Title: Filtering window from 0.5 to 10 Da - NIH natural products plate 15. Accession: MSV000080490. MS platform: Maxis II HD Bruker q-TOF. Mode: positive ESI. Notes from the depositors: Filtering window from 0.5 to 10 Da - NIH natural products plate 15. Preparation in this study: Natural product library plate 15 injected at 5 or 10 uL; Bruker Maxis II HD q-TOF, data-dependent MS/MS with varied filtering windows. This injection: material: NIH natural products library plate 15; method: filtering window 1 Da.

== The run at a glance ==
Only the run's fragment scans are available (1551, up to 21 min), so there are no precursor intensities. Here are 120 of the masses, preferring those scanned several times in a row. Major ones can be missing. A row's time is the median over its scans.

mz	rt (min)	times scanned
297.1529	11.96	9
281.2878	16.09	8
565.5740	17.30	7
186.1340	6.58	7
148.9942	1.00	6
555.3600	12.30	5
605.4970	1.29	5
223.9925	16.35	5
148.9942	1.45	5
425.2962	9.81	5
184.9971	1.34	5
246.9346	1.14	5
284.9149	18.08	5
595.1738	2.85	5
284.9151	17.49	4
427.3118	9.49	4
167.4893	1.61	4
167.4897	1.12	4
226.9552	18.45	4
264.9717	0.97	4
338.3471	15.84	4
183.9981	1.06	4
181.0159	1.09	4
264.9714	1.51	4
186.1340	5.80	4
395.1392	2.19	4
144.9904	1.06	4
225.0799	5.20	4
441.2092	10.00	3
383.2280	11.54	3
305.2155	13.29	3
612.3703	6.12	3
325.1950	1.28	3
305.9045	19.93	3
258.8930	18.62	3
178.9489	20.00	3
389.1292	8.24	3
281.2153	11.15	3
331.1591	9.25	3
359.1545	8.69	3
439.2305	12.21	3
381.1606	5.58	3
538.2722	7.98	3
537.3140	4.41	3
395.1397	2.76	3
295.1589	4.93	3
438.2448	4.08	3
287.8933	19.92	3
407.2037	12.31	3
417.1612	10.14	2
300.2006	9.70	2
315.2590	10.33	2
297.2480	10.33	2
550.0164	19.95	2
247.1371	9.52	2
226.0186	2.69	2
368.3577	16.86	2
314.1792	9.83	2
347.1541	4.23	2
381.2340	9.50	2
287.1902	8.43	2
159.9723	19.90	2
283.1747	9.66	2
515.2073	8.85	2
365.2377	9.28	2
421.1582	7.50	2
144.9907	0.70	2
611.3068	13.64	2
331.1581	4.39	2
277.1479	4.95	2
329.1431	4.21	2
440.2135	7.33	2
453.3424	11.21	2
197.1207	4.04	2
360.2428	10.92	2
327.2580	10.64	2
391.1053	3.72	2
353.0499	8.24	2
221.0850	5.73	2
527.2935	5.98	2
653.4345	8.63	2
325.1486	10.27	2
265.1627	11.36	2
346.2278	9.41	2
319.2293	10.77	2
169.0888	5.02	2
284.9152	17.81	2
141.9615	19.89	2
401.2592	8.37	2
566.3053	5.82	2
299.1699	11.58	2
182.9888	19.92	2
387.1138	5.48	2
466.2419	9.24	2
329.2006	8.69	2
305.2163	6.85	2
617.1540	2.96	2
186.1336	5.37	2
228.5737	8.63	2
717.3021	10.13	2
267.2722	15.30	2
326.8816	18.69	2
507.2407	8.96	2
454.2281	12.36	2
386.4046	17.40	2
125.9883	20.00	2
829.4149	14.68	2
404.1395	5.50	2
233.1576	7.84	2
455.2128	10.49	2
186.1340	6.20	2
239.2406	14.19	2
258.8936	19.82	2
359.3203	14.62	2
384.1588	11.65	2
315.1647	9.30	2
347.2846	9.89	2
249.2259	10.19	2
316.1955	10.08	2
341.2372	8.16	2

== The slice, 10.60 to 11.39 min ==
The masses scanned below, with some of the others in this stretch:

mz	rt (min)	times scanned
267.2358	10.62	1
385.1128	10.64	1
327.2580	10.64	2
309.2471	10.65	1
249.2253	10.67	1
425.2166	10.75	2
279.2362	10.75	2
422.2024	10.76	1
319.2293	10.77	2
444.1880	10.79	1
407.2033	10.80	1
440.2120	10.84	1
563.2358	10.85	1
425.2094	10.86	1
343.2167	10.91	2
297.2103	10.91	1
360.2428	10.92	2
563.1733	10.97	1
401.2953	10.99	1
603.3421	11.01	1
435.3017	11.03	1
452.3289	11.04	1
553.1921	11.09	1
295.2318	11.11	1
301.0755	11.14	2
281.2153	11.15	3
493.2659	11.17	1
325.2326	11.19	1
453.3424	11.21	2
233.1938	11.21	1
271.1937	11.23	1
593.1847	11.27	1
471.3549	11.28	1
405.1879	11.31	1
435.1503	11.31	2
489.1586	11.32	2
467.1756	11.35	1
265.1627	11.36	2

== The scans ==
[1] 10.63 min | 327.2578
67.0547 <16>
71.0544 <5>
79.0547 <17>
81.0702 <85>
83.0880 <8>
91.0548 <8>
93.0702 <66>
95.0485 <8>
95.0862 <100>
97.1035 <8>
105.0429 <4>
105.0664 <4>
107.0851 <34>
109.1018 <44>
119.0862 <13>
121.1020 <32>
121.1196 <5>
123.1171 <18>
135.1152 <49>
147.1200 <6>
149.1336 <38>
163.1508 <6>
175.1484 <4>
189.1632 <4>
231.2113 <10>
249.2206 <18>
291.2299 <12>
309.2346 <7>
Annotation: Likely formula C19H34O4 ([M+H]+, ion C19H35O4+). Likely class: Fatty Acyls. A better scan would help confirm this.
Peaks:
- 249.2206 C17H29O+ loss of C2H6O3
- 231.2113 C17H27+
- 175.1484 C13H19+
- 149.1336 C11H17+
- 123.1171 C9H15+
- 121.1020 C9H13+
- 119.0862 C9H11+
- 109.1018 C8H13+
- 107.0851 C8H11+
- 95.0862 C7H11+
- 95.0485 C6H7O+
- 93.0702 C7H9+
- 91.0548 C7H7+
- 81.0702 C6H9+
- 79.0547 C6H7+
- 67.0547 C5H7+

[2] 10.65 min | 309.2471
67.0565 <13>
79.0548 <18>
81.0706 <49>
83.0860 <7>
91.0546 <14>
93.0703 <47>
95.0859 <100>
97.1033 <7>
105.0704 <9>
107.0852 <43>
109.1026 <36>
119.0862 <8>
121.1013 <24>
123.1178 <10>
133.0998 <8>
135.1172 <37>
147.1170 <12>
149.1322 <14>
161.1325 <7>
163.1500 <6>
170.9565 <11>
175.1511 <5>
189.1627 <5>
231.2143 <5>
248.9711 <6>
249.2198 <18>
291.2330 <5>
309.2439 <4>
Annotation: Elutes with scan 1, and the two masses fit one molecule, C19H34O4, as [M+H]+ there and [M+H-H2O]+ here. That would make the ion C19H33O3+.
Peaks:
- 309.2439 C19H33O3+ (precursor)
- 291.2330 C19H31O2+ loss of H2O
- 249.2198 C17H29O+ loss of C2H4O2
- 189.1627 C14H21+
- 161.1325 C12H17+
- 149.1322 C11H17+
- 147.1170 C11H15+
- 135.1172 C10H15+
- 123.1178 C9H15+
- 121.1013 C9H13+
- 119.0862 C9H11+
- 109.1026 C8H13+
- 107.0852 C8H11+
- 105.0704 C8H9+
- 95.0859 C7H11+
- 93.0703 C7H9+
- 91.0546 C7H7+
- 83.0860 C6H11+
- 81.0706 C6H9+
- 79.0548 C6H7+

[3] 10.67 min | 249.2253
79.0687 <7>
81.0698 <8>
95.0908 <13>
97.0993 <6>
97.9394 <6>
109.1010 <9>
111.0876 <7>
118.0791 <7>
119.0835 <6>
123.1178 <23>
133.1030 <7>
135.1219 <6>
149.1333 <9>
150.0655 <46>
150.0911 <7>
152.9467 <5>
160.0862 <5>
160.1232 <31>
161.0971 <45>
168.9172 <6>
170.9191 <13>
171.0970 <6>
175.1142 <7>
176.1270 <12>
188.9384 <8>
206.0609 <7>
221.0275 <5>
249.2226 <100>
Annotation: Unassigned.

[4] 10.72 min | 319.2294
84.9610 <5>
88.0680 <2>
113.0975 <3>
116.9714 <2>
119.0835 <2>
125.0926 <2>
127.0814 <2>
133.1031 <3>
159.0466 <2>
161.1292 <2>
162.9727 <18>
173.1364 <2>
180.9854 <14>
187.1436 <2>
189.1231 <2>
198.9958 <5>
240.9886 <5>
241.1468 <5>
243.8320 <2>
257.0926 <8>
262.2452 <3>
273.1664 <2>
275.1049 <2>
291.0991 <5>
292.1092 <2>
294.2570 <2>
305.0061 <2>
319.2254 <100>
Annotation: Ion formula probably C20H31O3+. A better scan would help confirm this.

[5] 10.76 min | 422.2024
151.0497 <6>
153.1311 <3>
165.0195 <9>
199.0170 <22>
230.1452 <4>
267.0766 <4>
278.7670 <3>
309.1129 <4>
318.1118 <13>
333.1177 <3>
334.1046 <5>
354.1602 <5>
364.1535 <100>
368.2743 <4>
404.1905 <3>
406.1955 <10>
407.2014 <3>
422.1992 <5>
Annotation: Tentatively Linsitinib, CC1(O)CC(c2nc(-c3ccc4ccc(-c5ccccc5)nc4c3)c3c(N)nccn23)C1 (C26H23N5O, [M+H]+).
Possible structures for C26H23N5O [M+H]+ (probability):
- Linsitinib, CC1(O)CC(c2nc(-c3ccc4ccc(-c5ccccc5)nc4c3)c3c(N)nccn23)C1 (58%)
- not listed (42%)
Peaks:
- 422.1992 C26H24N5O+ (precursor)
- 364.1535 C23H18N5+ loss of C3H6O
- 354.1602 C23H20N3O+ loss of C3H4N2

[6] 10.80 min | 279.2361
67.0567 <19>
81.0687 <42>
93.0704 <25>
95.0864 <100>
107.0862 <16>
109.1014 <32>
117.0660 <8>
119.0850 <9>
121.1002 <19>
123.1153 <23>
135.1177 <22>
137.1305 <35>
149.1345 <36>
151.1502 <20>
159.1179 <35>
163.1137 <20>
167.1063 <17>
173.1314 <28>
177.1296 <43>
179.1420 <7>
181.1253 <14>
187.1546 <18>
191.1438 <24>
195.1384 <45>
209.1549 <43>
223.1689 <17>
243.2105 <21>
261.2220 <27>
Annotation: Ion formula C18H31O2+; adduct and structure open. Likely class: Fatty Acyls.
Peaks:
- 261.2220 C18H29O+ loss of H2O
- 243.2105 C18H27+ loss of 2 H2O
- 223.1689 C14H23O2+ loss of C4H8
- 209.1549 C13H21O2+ loss of C5H10
- 195.1384 C12H19O2+ loss of C6H12
- 191.1438 C13H19O+ loss of C5H12O
- 179.1420 C12H19O+
- 167.1063 C10H15O2+
- 135.1177 C10H15+
- 121.1002 C9H13+
- 119.0850 C9H11+
- 109.1014 C8H13+
- 107.0862 C8H11+
- 95.0864 C7H11+
- 93.0704 C7H9+
- 81.0687 C6H9+

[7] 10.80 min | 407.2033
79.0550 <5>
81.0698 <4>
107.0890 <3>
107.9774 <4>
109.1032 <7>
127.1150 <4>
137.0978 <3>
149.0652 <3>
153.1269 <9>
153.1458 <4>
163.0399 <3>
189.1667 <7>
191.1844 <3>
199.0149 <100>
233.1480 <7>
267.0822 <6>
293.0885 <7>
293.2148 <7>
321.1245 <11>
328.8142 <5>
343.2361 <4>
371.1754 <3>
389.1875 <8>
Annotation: Ion formula probably C23H32ClO4+.
Peaks:
- 389.1875 C23H30ClO3+ loss of H2O
- 321.1245 C18H22ClO3+ loss of C5H10O
- 199.0149 C9H8ClO3+
- 153.1269 C10H17O+
- 79.0550 C6H7+

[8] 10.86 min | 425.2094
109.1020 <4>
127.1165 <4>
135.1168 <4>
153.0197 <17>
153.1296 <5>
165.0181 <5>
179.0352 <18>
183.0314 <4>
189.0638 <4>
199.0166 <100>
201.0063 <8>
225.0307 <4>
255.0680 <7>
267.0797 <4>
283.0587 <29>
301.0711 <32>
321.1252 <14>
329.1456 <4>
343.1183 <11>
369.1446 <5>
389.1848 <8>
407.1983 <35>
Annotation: Ion formula probably C23H34ClO5+. A better scan would help confirm this.
Possible structures for C23H33ClO5 [M+H]+ (probability):
- Chlorocylindrocarpol, CC(=CCc1c(O)c(Cl)c(C)c(C=O)c1O)CCC=C(C)CCC(O)C(C)(C)O (13%)
- not listed (87%)
Peaks:
- 407.1983 C23H32ClO4+ loss of H2O
- 369.1446 C19H26ClO5+ loss of C4H8
- 321.1252 C18H22ClO3+
- 267.0797 C14H16ClO3+
- 199.0166 C9H8ClO3+
- 179.0352 C9H7O4+
- 165.0181 C8H5O4+
- 153.0197 C7H5O4+
- 109.1020 C8H13+

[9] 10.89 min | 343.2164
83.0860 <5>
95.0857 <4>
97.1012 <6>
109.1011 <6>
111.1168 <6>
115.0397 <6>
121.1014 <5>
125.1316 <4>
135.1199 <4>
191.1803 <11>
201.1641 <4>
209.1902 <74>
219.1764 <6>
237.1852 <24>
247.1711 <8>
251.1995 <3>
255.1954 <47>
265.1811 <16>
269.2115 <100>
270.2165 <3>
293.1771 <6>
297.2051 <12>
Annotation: Likely formula C18H30O6 ([M+H]+, ion C18H31O6+).
Possible structures for C18H30O6 [M+H]+ (probability):
- 2-(2-methoxycarbonyl-5-oxooxolan-2-yl)dodecanoic acid, CCCCCCCCCCC(C(=O)O)C1(C(=O)OC)CCC(=O)O1 (14%)
- CCCCCCCCCCC(C(=O)OC)C1(C(=O)O)CCC(=O)O1 (in silico) (7%)
- 2-(1-carboxydodecyl)-5-oxooxolane-2-carboxylic acid, CCCCCCCCCCCC(C(=O)O)C1(C(=O)O)CCC(=O)O1 (6%)
- not listed (73%)
Peaks:
- 297.2051 C17H29O4+ loss of CH2O2
- 293.1771 C17H25O4+
- 269.2115 C16H29O3+ loss of C2H2O3
- 265.1811 C16H25O3+ loss of C2H6O3
- 255.1954 C15H27O3+ loss of C3H4O3
- 247.1711 C16H23O2+
- 237.1852 C15H25O2+
- 219.1764 C15H23O+
- 209.1902 C14H25O+
- 201.1641 C15H21+
- 191.1803 C14H23+
- 121.1014 C9H13+
- 115.0397 C5H7O3+
- 111.1168 C8H15+
- 109.1011 C8H13+
- 97.1012 C7H13+
- 83.0860 C6H11+

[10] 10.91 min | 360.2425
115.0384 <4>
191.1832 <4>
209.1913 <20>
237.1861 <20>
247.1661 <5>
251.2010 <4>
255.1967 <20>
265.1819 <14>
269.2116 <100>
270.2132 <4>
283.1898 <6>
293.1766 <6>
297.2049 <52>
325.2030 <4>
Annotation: Elutes with scan 9, and the two masses fit one molecule, C18H30O6, as [M+H]+ there and [M+NH4]+ here. So this ion is probably C18H34NO6+.
Possible structures for C18H30O6 [M+NH4]+ (probability):
- 2-(2-methoxycarbonyl-5-oxooxolan-2-yl)dodecanoic acid, CCCCCCCCCCC(C(=O)O)C1(C(=O)OC)CCC(=O)O1 (21%)
- 2-(1-carboxydodecyl)-5-oxooxolane-2-carboxylic acid, CCCCCCCCCCCC(C(=O)O)C1(C(=O)O)CCC(=O)O1 (10%)
- CCCCCCCCCCC(C(=O)OC)C1(C(=O)O)CCC(=O)O1 (in silico) (3%)
- not listed (66%)
Peaks:
- 297.2049 C17H29O4+ loss of CH5NO2
- 293.1766 C17H25O4+
- 283.1898 C16H27O4+ loss of C2H7NO2
- 269.2116 C16H29O3+ loss of C2H5NO3
- 265.1819 C16H25O3+
- 255.1967 C15H27O3+
- 251.2010 C16H27O2+
- 237.1861 C15H25O2+
- 209.1913 C14H25O+

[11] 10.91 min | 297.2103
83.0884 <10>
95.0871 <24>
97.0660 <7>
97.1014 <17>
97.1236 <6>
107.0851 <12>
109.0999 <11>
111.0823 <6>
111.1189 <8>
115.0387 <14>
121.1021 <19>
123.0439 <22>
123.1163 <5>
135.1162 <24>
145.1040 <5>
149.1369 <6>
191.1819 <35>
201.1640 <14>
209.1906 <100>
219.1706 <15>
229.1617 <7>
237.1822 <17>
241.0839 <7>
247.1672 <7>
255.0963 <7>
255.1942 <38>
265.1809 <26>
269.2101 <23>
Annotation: Ion formula probably C17H29O4+. A better scan would help confirm this.
Peaks:
- 269.2101 C16H29O3+ loss of CO
- 265.1809 C16H25O3+ loss of CH4O
- 255.1942 C15H27O3+ loss of C2H2O
- 209.1906 C14H25O+ loss of C3H4O3
- 201.1640 C15H21+
- 135.1162 C10H15+
- 123.1163 C9H15+
- 123.0439 C7H7O2+
- 121.1021 C9H13+
- 115.0387 C5H7O3+
- 107.0851 C8H11+
- 97.1014 C7H13+
- 97.0660 C6H9O+

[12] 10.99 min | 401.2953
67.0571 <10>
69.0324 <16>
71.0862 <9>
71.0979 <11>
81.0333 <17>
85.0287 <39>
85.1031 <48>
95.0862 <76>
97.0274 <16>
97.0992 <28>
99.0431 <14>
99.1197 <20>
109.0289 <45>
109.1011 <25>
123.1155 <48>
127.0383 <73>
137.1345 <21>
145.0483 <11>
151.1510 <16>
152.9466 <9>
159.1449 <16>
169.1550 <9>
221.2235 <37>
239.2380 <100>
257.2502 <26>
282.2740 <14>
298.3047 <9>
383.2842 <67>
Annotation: Mass differences fit H2O to 383.2842. Fragments with one fitting formula: 109.1011 C8H13+, 95.0862 C7H11+, 85.0287 C4H5O2+, 71.0862 C5H11+.

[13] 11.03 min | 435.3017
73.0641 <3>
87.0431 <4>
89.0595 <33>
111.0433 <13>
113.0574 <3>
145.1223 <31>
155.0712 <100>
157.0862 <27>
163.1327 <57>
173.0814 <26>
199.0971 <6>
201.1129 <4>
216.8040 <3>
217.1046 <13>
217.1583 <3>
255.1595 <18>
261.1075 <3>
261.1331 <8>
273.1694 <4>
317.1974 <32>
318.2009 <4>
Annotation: Tentatively Bis[2-(2-butoxyethoxy)ethyl] hexandioate, CCCCOCCOCCOC(=O)CCCCC(=O)OCCOCCOCCCC or a related isomer (C22H42O8, [M+H]+). A better scan would help confirm this.
Possible structures for C22H42O8 [M+H]+ (probability):
- Bis[2-(2-butoxyethoxy)ethyl] hexandioate, CCCCOCCOCCOC(=O)CCCCC(=O)OCCOCCOCCCC (48%)
- bis[2-[2-(2-methylpropoxy)ethoxy]ethyl] hexanedioate, CC(C)COCCOCCOC(=O)CCCCC(=O)OCCOCCOCC(C)C (6%)
- bis[2-(2-butoxyethoxy)ethyl] 2-propylpropanedioate, CCCCOCCOCCOC(=O)C(CCC)C(=O)OCCOCCOCCCC (3%)
- not listed (43%)
Peaks:
- 317.1974 C16H29O6+
- 273.1694 C14H25O5+
- 261.1331 C12H21O6+
- 201.1129 C10H17O4+
- 199.0971 C10H15O4+
- 173.0814 C8H13O4+
- 163.1327 C8H19O3+
- 157.0862 C8H13O3+
- 155.0712 C8H11O3+
- 145.1223 C8H17O2+
- 111.0433 C6H7O2+
- 89.0595 C4H9O2+
- 87.0431 C4H7O2+

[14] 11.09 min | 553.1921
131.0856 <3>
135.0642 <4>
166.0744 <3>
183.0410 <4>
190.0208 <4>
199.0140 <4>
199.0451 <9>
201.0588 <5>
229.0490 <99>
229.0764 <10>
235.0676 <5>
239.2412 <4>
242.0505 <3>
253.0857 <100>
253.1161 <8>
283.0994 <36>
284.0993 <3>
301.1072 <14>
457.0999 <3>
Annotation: Ranked ion formulas (unconfirmed): C21H33N2O15+, score 0.10.

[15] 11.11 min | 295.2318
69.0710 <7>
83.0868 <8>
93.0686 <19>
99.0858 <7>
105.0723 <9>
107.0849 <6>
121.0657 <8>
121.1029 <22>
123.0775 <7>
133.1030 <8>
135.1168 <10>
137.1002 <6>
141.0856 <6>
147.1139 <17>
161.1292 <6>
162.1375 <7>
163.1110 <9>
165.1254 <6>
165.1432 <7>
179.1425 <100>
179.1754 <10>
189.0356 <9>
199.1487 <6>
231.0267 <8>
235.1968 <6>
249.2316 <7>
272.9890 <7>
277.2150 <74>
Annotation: Fragments with one fitting formula: 83.0868 C6H11+, 69.0710 C5H9+.

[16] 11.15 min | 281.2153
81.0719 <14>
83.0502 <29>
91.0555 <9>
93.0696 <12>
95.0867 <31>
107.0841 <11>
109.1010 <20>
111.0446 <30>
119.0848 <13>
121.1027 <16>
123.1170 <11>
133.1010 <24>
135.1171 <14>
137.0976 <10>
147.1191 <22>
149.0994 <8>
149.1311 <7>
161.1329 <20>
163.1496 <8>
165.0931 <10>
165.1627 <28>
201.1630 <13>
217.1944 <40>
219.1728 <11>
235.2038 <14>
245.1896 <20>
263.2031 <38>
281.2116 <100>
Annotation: Ion formula probably C17H29O3+.
Peaks:
- 281.2116 C17H29O3+ (precursor)
- 263.2031 C17H27O2+ loss of H2O
- 245.1896 C17H25O+ loss of 2 H2O
- 217.1944 C16H25+ loss of CH2O2 + H2O
- 201.1630 C15H21+
- 163.1496 C12H19+
- 161.1329 C12H17+
- 137.0976 C9H13O+
- 135.1171 C10H15+
- 133.1010 C10H13+
- 123.1170 C9H15+
- 121.1027 C9H13+
- 119.0848 C9H11+
- 111.0446 C6H7O2+
- 109.1010 C8H13+
- 95.0867 C7H11+
- 93.0696 C7H9+
- 91.0555 C7H7+
- 83.0502 C5H7O+

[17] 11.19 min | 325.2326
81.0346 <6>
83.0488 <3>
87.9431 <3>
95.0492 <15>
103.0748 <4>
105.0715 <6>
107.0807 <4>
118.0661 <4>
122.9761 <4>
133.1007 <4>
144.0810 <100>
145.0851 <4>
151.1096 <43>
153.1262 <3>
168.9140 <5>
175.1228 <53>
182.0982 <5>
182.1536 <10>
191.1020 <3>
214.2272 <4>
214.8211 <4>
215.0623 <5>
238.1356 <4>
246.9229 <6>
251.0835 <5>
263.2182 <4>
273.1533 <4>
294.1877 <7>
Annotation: Fragments with one fitting formula: 81.0346 C5H5O+.

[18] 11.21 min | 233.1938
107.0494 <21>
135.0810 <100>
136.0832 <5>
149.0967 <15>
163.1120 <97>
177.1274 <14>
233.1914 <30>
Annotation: Likely formula C16H24O ([M+H]+, ion C16H25O+).
Peaks:
- 233.1914 C16H25O+ (precursor)
- 177.1274 C12H17O+ loss of C4H8
- 163.1120 C11H15O+ loss of C5H10
- 149.0967 C10H13O+ loss of C6H12
- 135.0810 C9H11O+ loss of C7H14
- 107.0494 C7H7O+

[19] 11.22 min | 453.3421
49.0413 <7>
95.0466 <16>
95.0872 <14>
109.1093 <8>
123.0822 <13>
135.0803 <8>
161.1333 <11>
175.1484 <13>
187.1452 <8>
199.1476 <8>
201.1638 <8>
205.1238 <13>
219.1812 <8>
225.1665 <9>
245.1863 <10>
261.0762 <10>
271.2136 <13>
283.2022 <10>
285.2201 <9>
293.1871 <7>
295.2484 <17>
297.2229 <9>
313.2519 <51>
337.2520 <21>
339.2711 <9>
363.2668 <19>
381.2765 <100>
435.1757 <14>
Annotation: Fragments with one fitting formula: 161.1333 C12H17+.

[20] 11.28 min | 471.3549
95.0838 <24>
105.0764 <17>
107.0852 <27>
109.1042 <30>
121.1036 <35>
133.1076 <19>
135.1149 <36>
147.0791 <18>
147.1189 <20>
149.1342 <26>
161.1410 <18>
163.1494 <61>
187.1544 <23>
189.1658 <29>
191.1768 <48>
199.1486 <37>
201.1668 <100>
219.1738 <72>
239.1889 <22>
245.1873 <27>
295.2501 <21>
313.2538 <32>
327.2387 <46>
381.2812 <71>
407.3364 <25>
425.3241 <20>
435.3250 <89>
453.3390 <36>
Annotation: Mass differences fit CH2O2 + H2O to 407.3364. Fragments with one fitting formula: 163.1494 C12H19+, 161.1410 C6H17N4O+.

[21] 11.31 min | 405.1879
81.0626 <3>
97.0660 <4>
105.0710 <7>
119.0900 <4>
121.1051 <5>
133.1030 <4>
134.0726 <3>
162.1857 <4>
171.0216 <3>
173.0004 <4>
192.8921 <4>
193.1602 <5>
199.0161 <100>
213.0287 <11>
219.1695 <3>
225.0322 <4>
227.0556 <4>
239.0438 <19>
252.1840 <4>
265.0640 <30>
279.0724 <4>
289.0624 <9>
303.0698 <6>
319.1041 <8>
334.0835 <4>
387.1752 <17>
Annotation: Mass differences fit H2O to 387.1752. Fragments with one fitting formula: 105.0710 C8H9+.

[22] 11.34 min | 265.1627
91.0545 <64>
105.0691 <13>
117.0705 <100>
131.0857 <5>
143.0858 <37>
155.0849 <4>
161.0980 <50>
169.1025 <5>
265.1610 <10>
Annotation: Fragments with one fitting formula: 117.0705 C9H9+, 91.0545 C7H7+. Possible markers: 91.0545 (benzyl or tropylium).

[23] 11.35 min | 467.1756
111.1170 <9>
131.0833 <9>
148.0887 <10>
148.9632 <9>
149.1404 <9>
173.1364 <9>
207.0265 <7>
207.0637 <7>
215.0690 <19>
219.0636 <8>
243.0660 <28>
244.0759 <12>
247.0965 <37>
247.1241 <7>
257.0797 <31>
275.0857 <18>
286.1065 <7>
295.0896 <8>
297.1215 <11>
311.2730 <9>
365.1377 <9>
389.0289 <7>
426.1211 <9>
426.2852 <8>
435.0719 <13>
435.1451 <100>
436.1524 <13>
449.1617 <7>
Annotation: Mass differences fit CH4O to 435.1451. Fragments with one fitting formula: 149.1404 C5H17N4O+, 111.1170 C8H15+.

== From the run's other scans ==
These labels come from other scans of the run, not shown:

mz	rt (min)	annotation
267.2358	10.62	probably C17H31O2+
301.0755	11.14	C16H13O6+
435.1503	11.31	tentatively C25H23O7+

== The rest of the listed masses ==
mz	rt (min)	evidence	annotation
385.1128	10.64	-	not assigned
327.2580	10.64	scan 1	probably C19H34O4 [M+H]+
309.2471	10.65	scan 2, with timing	probably [M+H-H2O]+ of the molecule that gives 327.2580 (C19H34O4)
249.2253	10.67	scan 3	not assigned
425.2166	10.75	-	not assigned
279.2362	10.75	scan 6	C18H31O2+
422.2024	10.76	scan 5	tentatively Linsitinib, C26H23N5O [M+H]+
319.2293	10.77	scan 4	tentatively C20H31O3+
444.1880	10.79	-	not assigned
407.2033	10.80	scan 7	tentatively C23H32ClO4+
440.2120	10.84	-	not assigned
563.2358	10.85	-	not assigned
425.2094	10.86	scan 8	tentatively C23H34ClO5+
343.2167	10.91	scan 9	probably C18H30O6 [M+H]+
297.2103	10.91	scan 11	tentatively C17H29O4+
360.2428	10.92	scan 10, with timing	probably [M+NH4]+ of the molecule that gives 343.2167 (C18H30O6)
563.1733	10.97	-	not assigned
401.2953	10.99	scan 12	not assigned
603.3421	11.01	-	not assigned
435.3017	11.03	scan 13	tentatively Bis[2-(2-butoxyethoxy)ethyl] hexandioate or an isomer, C22H42O8 [M+H]+, usually a lab contaminant
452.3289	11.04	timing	probably [M+NH4]+ of the molecule that gives 435.3017 (tentatively Bis[2-(2-butoxyethoxy)ethyl] hexandioate or an isomer), usually a lab contaminant
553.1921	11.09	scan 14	not assigned
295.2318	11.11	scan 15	not assigned
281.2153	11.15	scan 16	tentatively C17H29O3+
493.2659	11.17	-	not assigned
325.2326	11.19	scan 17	not assigned
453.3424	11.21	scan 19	not assigned
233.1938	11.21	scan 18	probably C16H24O [M+H]+
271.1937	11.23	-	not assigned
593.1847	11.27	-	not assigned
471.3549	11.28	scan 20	not assigned
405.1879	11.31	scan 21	not assigned
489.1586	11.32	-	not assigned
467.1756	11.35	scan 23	not assigned
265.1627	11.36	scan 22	not assigned

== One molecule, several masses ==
- At 10.64 min, 2 masses probably come from one molecule, C19H34O4: 327.2580 [M+H]+ and 309.2471 [M+H-H2O]+.
- At 10.91 min, 2 masses probably come from one molecule, C18H30O6: 343.2167 [M+H]+ and 360.2428 [M+NH4]+.
- At 11.03 min, 2 masses probably come from one molecule, tentatively Bis[2-(2-butoxyethoxy)ethyl] hexandioate or an isomer (C22H42O8), usually a lab contaminant: 435.3017 [M+H]+ and 452.3289 [M+NH4]+.